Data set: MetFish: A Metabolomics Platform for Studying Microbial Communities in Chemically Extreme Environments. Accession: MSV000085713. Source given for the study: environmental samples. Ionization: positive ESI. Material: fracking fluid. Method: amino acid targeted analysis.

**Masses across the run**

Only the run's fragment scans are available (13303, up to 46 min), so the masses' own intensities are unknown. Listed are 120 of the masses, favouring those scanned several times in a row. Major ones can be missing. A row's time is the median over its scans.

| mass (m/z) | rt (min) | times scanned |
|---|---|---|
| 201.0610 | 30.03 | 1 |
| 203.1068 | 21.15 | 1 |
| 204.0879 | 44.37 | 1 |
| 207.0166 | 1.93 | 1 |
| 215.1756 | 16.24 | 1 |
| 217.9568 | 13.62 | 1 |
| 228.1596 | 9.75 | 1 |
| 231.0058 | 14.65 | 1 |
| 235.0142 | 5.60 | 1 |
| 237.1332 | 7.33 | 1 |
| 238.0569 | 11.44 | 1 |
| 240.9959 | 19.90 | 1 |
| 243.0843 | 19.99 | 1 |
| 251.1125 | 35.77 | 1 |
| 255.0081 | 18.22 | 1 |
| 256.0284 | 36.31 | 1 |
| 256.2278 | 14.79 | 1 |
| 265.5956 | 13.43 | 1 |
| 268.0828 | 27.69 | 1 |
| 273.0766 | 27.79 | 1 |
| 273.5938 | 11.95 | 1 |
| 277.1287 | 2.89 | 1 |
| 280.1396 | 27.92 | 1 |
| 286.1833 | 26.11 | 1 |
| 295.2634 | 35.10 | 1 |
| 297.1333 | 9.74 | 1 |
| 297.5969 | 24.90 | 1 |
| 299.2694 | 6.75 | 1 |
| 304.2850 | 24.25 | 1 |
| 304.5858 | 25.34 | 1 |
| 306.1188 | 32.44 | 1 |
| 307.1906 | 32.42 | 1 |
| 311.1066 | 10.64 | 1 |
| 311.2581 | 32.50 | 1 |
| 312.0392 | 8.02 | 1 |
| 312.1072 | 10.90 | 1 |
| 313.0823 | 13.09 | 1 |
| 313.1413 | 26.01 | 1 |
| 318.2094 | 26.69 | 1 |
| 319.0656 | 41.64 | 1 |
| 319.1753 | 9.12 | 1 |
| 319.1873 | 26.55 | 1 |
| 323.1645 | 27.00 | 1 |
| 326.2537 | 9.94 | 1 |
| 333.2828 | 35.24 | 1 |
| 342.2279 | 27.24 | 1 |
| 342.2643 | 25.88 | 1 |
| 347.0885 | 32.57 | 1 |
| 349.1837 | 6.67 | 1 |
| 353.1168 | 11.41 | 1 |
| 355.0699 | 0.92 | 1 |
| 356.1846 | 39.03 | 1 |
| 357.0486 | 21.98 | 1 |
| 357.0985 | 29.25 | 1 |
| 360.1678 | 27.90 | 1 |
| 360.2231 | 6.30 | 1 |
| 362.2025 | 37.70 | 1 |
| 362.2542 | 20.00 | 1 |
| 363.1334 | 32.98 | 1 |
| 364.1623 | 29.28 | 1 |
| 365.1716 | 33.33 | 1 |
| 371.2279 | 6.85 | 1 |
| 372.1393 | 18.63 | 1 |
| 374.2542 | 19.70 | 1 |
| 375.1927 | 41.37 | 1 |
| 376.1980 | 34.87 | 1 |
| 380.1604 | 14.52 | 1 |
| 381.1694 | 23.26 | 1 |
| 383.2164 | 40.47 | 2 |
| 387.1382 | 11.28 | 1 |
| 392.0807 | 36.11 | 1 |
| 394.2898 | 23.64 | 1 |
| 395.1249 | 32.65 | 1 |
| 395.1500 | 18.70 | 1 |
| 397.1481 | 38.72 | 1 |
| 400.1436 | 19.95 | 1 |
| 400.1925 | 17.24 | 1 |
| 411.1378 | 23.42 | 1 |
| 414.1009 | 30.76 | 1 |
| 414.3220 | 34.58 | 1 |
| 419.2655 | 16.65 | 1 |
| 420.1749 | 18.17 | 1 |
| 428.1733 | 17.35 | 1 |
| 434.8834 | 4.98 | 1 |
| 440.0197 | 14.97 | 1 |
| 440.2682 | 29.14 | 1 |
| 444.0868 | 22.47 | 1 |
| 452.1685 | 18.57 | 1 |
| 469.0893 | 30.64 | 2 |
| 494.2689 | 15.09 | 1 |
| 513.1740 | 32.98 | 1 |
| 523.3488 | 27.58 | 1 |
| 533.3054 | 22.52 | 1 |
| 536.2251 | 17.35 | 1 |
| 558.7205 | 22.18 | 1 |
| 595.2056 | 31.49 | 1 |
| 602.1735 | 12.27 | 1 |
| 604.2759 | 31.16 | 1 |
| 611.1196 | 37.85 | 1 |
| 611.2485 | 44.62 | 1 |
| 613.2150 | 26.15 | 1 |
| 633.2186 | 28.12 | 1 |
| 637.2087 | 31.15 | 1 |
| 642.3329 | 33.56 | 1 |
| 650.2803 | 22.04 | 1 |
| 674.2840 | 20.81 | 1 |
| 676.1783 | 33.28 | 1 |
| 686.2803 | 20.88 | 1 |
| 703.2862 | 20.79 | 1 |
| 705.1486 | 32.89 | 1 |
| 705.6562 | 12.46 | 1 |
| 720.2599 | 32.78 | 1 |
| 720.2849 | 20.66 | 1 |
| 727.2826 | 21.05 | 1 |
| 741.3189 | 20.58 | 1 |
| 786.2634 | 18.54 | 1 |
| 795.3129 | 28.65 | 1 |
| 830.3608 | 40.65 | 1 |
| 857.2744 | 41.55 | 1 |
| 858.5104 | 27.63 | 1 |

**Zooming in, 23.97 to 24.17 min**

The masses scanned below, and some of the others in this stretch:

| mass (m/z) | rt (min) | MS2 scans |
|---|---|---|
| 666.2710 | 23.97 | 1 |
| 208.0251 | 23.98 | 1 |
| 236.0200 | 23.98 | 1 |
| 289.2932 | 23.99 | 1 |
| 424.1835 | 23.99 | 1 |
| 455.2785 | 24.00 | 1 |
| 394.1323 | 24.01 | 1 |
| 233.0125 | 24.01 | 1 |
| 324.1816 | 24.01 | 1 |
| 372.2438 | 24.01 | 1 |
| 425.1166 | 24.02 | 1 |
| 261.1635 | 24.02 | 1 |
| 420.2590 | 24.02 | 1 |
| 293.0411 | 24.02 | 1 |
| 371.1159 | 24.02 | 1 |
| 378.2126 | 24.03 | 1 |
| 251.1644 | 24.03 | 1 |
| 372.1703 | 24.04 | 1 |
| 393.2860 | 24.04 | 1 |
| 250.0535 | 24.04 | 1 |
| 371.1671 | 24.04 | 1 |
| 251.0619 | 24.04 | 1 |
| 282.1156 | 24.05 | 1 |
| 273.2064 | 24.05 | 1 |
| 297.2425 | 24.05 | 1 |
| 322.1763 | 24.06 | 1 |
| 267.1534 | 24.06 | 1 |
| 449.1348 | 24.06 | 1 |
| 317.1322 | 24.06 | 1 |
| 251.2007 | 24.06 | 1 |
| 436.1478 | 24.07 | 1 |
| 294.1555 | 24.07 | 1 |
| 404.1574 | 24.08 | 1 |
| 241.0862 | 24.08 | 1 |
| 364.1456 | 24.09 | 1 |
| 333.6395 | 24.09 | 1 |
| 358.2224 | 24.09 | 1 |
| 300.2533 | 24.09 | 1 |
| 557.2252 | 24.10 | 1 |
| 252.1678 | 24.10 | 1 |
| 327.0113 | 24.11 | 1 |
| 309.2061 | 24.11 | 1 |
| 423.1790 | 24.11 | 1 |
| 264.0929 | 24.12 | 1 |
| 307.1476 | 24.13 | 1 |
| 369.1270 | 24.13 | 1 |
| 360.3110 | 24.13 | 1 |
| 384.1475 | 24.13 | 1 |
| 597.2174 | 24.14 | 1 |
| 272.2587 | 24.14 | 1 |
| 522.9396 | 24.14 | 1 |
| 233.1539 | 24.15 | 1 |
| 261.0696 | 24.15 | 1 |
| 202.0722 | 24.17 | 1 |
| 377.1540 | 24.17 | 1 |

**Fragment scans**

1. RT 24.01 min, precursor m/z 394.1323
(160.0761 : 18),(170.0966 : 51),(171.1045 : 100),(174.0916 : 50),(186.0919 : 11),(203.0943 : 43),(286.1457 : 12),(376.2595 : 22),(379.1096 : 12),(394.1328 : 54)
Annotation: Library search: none. No confident formula.

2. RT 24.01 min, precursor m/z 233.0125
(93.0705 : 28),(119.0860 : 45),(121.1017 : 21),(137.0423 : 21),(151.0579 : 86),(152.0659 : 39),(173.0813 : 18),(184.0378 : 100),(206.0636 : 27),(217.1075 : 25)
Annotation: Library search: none. No confident formula. By mass alone: 93.0705 C7H9+.

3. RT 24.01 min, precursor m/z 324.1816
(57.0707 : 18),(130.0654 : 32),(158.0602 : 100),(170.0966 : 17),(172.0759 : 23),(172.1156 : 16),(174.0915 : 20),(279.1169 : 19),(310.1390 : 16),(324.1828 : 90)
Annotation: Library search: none. Candidate ion formulas, none certain: C17H26NO5+ 0.61. If C17H26NO5+: fragment formulas: 172.0759 C11H10NO+, 158.0602 C10H8NO+, 130.0654 C9H8N+, 57.0707 C4H9+.

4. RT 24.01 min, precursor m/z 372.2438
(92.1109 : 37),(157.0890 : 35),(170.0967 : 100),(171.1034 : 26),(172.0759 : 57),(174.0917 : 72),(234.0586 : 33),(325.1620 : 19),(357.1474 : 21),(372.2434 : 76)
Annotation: Tentative composition C25H30N3+.

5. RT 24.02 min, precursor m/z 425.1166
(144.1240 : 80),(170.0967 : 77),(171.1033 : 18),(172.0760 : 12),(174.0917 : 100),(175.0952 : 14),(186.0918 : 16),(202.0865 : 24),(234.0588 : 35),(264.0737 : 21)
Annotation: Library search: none. No confident formula.

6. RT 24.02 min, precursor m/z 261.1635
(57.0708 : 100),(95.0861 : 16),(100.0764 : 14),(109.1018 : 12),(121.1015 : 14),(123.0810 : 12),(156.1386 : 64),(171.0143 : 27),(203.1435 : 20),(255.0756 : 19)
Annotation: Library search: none. Candidate ion formulas, none certain: C12H25N2O2S+ 0.19. By mass alone: 121.1015 C9H13+, 109.1018 C8H13+, 100.0764 C5H10NO+, 95.0861 C7H11+, 57.0708 C4H9+.

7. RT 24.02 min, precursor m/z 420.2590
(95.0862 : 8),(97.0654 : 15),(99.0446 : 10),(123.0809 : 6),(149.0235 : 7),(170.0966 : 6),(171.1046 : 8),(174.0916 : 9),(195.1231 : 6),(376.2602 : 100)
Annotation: Tentative composition C20H38NO8+. Much of the strong signal is not assigned to this ion.

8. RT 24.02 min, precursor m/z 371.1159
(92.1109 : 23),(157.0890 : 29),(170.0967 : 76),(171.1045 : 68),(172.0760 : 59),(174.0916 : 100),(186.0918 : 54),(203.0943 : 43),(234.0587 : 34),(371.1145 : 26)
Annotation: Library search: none. Candidate ion formulas, none certain: C19H20N2O4P+ 0.53. If right, neutral C19H19N2O4P, [M+H]+. If C19H20N2O4P+: assigned product ions: 186.0918 C12H12NO+, 172.0760 C11H10NO+.

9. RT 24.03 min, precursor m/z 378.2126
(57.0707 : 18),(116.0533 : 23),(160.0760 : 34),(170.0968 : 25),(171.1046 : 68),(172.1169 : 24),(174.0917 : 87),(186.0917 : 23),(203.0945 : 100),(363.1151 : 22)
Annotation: The ion is C17H32NO8+. A better scan would help confirm this. Confidence 0.90.
Annotated peaks: 57.0707: C4H9+ | 160.0760: C10H10NO+ | 186.0917: C12H12NO+ | 203.0945: C12H13NO2+•

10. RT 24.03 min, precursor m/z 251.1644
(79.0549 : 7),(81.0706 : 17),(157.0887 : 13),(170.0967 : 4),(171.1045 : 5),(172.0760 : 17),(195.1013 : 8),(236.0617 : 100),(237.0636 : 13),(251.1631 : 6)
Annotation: The ion is C15H23O3+. A better scan would help confirm this.

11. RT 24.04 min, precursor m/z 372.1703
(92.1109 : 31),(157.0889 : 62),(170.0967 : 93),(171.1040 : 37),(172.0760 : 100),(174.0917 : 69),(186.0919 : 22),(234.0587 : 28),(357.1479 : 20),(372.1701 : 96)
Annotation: Probably not a sample metabolite as such: calcium adduct ion, CaC13H33N2O5Cl+. Confidence 0.51.

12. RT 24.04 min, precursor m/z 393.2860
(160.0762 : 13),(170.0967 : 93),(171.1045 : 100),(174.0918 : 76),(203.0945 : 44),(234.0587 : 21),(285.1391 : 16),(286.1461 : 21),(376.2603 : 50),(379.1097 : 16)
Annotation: Tentative composition C21H37N4O3+. Another ion of the same compound would help confirm this. Confidence 0.63.
Annotated peaks: 160.0762: C10H10NO+ | 203.0945: C10H11N4O+ | 376.2603: C21H34N3O3+

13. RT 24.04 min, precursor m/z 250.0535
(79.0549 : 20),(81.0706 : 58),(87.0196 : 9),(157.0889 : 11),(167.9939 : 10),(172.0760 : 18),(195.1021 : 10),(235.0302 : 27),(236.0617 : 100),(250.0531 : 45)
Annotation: Tentative composition C12H12NO3S+. Another ion of the same compound would help confirm this. Confidence 0.73.
Annotated peaks: 79.0549: C6H7+ | 81.0706: C6H9+ | 157.0889: C11H11N+• | 172.0760: C11H10NO+ | 235.0302: C11H9NO3S+• | 250.0531: C12H12NO3S+ precursor

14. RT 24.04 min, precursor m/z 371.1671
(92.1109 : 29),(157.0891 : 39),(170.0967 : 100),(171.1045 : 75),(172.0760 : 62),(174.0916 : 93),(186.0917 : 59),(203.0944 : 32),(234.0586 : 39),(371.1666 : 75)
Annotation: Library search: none. No confident formula.

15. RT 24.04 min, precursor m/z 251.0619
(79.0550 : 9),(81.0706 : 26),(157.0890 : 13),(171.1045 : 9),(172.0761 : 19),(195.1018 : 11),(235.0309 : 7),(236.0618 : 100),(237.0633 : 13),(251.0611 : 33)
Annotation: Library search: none. No confident formula.

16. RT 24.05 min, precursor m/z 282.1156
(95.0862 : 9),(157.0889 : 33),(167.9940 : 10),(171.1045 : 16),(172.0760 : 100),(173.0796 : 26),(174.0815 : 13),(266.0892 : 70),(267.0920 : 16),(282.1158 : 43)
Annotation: Tentative composition C14H20NO3S+. Another ion of the same compound would help confirm this. Confidence 0.78.
Annotated peaks: 95.0862: C7H11+ | 157.0889: C11H11N+• | 172.0760: C11H10NO+ | 282.1158: C14H20NO3S+ precursor

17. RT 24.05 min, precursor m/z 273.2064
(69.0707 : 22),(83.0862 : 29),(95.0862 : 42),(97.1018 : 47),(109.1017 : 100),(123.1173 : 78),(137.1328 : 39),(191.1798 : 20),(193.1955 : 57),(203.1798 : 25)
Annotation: C15H29O4+; most likely C15H28O4 as [M+H]+. No structure assigned. Confidence 0.85.
Annotated peaks: 69.0707: C5H9+ | 83.0862: C6H11+ | 95.0862: C7H11+ | 97.1018: C7H13+ | 109.1017: C8H13+ | 123.1173: C9H15+ | 137.1328: C10H17+ | 191.1798: C14H23+ | 193.1955: C14H25+

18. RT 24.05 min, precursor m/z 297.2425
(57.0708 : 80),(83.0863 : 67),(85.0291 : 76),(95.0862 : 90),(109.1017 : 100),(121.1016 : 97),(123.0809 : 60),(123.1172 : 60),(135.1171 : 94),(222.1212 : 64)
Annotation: C18H33O3+; most likely C18H32O3 as [M+H]+. No structure assigned. Confidence 0.91.
Annotated peaks: 57.0708: C4H9+ | 83.0863: C6H11+ | 85.0291: C4H5O2+ | 95.0862: C7H11+ | 109.1017: C8H13+ | 121.1016: C9H13+ | 123.0809: C8H11O+ | 123.1172: C9H15+ | 135.1171: C10H15+

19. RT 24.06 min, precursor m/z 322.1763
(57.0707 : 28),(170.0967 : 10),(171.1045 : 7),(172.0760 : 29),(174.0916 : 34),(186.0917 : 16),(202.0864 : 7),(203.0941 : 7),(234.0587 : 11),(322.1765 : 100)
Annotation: Tentative composition C16H24N3O4+. Confidence 0.55.
Annotated peaks: 57.0707: C4H9+ | 172.0760: C11H10NO+ | 186.0917: C12H12NO+ | 202.0864: C12H12NO2+ | 322.1765: C16H24N3O4+ precursor

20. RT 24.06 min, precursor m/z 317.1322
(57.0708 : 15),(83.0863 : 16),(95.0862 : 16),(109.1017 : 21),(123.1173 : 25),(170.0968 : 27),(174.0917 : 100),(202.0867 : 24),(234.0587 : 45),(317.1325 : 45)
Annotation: Tentative composition C17H21N2O2S+. Another ion of the same compound would help confirm this. Confidence 0.72.
Annotated peaks: 57.0708: C4H9+ | 83.0863: C6H11+ | 95.0862: C7H11+ | 109.1017: C8H13+ | 123.1173: C9H15+ | 202.0867: C12H12NO2+ | 234.0587: C12H12NO2S+ | 317.1325: C17H21N2O2S+ precursor

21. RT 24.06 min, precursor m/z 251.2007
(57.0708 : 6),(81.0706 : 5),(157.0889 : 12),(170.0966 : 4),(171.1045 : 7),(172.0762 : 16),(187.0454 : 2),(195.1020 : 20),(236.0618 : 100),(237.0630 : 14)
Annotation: Tentative composition C16H27O2+. This spectrum alone may not be enough to confirm it.

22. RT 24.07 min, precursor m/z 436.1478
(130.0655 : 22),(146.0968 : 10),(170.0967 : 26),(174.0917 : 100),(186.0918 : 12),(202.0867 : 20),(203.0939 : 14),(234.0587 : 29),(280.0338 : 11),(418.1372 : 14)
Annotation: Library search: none. No confident formula. By mass alone: 146.0968 C10H12N+, 130.0655 C9H8N+. Often a marker: 130.0655 (indole methylene); isomers are possible.

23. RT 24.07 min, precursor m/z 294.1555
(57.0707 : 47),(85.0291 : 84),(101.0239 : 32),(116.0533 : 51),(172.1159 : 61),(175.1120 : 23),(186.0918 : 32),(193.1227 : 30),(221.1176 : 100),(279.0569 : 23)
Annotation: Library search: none. No confident formula. By mass alone: 101.0239 C4H5O3+, 85.0291 C4H5O2+, 57.0707 C4H9+.

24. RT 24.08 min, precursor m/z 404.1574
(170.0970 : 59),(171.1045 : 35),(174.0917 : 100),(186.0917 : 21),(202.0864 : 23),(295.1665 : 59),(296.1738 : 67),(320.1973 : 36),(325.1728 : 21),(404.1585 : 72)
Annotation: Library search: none. No confident formula.

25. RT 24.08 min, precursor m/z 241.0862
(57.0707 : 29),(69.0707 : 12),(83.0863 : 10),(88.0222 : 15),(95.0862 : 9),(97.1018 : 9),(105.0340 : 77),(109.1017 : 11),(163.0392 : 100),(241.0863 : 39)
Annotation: C15H13O3+; most likely C15H12O3 as [M+H]+. No structure assigned. Confidence 0.79.
Annotated peaks: 105.0340: C7H5O+ | 163.0392: C9H7O3+ | 241.0863: C15H13O3+ precursor

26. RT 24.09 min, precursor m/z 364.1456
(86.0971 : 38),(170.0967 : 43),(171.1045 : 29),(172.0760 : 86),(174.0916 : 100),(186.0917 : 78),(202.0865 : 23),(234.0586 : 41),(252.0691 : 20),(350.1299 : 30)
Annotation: Probably not a sample metabolite as such: calcium adduct ion, CaC12H28N4O4S+. Confidence 0.52.

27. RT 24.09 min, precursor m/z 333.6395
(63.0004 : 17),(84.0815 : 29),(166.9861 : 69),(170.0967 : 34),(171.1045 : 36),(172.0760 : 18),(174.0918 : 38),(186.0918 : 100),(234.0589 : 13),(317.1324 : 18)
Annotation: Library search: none. No confident formula. By mass alone: 84.0815 C5H10N+. Often a marker: 84.0815 (lysine or pipecolate immonium); isomers are possible.

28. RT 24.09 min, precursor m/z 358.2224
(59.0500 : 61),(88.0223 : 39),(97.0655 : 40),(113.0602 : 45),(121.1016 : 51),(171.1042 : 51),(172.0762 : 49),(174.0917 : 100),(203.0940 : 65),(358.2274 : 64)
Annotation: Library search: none. No confident formula. By mass alone: 121.1016 C9H13+, 113.0602 C6H9O2+, 97.0655 C6H9O+, 59.0500 C3H7O+.

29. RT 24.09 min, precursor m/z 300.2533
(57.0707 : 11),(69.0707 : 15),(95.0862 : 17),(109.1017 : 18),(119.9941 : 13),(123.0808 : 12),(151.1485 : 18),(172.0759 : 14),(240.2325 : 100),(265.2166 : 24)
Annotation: The ion is C17H34NO3+. Confidence 1.00.
Annotated peaks: 57.0707: C4H9+ | 69.0707: C5H9+ | 95.0862: C7H11+ | 109.1017: C8H13+ | 123.0808: C8H11O+ | 151.1485: C11H19+ | 240.2325: C15H30NO+ | 265.2166: C17H29O2+

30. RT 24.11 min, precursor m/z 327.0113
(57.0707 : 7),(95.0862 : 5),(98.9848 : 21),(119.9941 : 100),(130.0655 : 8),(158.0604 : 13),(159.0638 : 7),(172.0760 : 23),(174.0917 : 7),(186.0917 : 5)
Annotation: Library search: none. Candidate ion formulas, none certain: C12H11N2O5S2+ 0.23. By mass alone: 57.0707 C4H9+.

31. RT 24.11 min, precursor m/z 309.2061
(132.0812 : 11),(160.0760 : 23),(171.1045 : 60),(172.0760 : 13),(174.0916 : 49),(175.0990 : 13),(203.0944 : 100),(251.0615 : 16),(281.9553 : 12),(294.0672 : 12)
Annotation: Tentative composition C18H29O4+. This spectrum alone may not be enough to confirm it. Much of the strong signal is not assigned to this ion.

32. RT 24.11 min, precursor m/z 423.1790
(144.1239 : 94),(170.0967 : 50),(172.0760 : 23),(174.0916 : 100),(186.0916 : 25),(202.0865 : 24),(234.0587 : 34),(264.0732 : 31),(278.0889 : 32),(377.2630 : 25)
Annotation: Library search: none. No confident formula.

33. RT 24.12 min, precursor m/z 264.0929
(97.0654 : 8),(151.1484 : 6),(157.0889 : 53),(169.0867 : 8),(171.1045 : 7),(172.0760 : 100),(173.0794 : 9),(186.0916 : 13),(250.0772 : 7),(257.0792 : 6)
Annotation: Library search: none. No confident formula.

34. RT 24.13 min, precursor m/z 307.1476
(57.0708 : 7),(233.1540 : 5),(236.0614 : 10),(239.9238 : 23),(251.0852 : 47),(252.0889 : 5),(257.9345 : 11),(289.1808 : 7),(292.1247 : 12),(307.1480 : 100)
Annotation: [M+H]+ of C16H22N2O2S; best candidate, uncertain: 5-(dimethylamino)-N,N-diethylnaphthalene-1-sulfonamide, CCN(CC)S(=O)(=O)c1cccc2c(N(C)C)cccc12. A better scan would help confirm this. Confidence 0.52.
Annotated peaks: 57.0708: C4H9+ | 233.1540: C15H21O2+ | 251.0852: C12H15N2O2S+ | 292.1247: C15H20N2O2S+• | 307.1480: C16H23N2O2S+ precursor
Structure candidates for C16H22N2O2S [M+H]+, most likely first: 5-(dimethylamino)-N,N-diethylnaphthalene-1-sulfonamide, CCN(CC)S(=O)(=O)c1cccc2c(N(C)C)cccc12 52% | not listed 48%

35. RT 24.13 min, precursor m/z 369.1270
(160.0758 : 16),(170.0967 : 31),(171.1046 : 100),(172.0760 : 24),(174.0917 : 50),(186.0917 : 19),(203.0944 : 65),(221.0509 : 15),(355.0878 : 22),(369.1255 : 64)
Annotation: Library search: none. Candidate ion formulas, none certain: C20H21N2O3S+ 0.75; C14H22N2NaO8+ 0.19. If right, neutral C20H20N2O3S, [M+H]+. If C20H21N2O3S+: fragment formulas: 186.0917 C12H12NO+, 172.0760 C11H10NO+, 160.0758 C10H10NO+.

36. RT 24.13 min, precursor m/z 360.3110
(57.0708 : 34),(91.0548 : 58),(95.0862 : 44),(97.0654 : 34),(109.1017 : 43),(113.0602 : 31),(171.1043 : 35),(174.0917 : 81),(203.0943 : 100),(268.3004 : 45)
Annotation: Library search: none. No confident formula. By mass alone: 113.0602 C6H9O2+, 109.1017 C8H13+, 97.0654 C6H9O+, 95.0862 C7H11+, 91.0548 C7H7+, 57.0708 C4H9+. Often a marker: 91.0548 (benzyl or tropylium); isomers are possible.

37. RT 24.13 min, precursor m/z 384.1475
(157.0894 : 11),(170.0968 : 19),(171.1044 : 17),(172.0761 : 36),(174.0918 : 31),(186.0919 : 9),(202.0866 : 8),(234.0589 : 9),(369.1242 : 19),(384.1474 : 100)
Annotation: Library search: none. No confident formula.

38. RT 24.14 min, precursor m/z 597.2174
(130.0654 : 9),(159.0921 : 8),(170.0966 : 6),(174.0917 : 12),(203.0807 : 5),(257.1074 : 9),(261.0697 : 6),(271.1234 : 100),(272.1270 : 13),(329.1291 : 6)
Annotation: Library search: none. No confident formula. By mass alone: 159.0921 C10H11N2+, 130.0654 C9H8N+.

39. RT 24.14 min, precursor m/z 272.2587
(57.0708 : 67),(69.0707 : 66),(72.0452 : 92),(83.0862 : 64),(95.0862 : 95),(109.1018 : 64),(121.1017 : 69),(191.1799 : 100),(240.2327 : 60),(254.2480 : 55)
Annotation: The ion is C16H34NO2+. Confidence 0.99.
Annotated peaks: 57.0708: C4H9+ | 69.0707: C5H9+ | 83.0862: C6H11+ | 95.0862: C7H11+ | 109.1018: C8H13+ | 121.1017: C9H13+ | 191.1799: C14H23+ | 240.2327: C15H30NO+

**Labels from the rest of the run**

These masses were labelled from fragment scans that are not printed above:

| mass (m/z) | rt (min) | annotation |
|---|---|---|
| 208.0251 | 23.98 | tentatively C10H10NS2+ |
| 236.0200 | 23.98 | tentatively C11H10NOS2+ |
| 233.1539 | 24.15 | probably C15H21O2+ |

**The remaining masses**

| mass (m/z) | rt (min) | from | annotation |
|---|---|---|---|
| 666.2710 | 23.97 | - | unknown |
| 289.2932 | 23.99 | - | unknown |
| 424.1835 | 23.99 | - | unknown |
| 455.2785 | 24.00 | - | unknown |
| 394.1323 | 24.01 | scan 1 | unknown |
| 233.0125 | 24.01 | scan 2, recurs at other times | unknown (perhaps background, or a peak's tail) |
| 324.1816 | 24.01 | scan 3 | unknown |
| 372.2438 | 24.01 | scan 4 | tentatively C25H30N3+ |
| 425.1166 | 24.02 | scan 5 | unknown |
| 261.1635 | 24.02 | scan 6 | unknown |
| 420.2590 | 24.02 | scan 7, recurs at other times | tentatively C20H38NO8+ (the spectrum may be mixed) (perhaps background, or a peak's tail) |
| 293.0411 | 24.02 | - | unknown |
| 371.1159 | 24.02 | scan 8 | unknown |
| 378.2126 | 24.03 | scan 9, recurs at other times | probably C17H32NO8+ (perhaps background, or a peak's tail) |
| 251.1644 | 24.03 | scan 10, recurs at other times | probably C15H23O3+ (perhaps background, or a peak's tail) |
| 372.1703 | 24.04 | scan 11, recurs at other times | probably a calcium adduct ion (perhaps background, or a peak's tail) |
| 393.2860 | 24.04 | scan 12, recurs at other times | tentatively C21H37N4O3+ (perhaps background, or a peak's tail) |
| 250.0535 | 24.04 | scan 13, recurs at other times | tentatively C12H12NO3S+ (perhaps background, or a peak's tail) |
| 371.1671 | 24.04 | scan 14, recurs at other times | unknown (perhaps background, or a peak's tail) |
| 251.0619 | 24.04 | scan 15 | unknown |
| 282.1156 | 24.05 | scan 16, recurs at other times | tentatively C14H20NO3S+ (perhaps background, or a peak's tail) |
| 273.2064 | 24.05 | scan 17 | probably C15H28O4 [M+H]+ |
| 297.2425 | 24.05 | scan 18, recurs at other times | probably C18H32O3 [M+H]+ (perhaps background, or a peak's tail) |
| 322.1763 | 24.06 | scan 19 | tentatively C16H24N3O4+ |
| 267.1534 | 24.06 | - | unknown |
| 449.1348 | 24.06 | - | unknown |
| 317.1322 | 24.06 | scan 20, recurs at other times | tentatively C17H21N2O2S+ (perhaps background, or a peak's tail) |
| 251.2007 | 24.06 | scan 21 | tentatively C16H27O2+ |
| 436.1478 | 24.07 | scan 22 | unknown |
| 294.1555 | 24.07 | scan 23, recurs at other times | unknown (perhaps background, or a peak's tail) |
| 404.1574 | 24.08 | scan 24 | unknown |
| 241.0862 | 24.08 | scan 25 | probably C15H12O3 [M+H]+ |
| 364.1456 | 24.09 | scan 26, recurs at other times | probably a calcium adduct ion (perhaps background, or a peak's tail) |
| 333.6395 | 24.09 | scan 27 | unknown |
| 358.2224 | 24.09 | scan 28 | unknown |
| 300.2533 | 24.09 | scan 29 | C17H34NO3+ |
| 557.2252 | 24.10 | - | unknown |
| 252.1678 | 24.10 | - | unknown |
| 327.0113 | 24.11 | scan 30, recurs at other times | unknown (perhaps background, or a peak's tail) |
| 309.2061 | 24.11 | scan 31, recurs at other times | tentatively C18H29O4+ (the spectrum may be mixed) (perhaps background, or a peak's tail) |
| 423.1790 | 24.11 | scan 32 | unknown |
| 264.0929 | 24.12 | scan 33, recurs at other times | unknown (perhaps background, or a peak's tail) |
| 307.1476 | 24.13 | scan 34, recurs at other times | tentatively 5-(dimethylamino)-N,N-diethylnaphthalene-1-sulfonamide, C16H22N2O2S [M+H]+ (perhaps background, or a peak's tail) |
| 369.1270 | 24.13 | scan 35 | unknown |
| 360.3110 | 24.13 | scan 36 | unknown |
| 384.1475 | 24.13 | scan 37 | unknown |
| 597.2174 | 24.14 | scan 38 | unknown |
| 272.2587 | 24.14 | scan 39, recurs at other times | C16H34NO2+ (perhaps background, or a peak's tail) |
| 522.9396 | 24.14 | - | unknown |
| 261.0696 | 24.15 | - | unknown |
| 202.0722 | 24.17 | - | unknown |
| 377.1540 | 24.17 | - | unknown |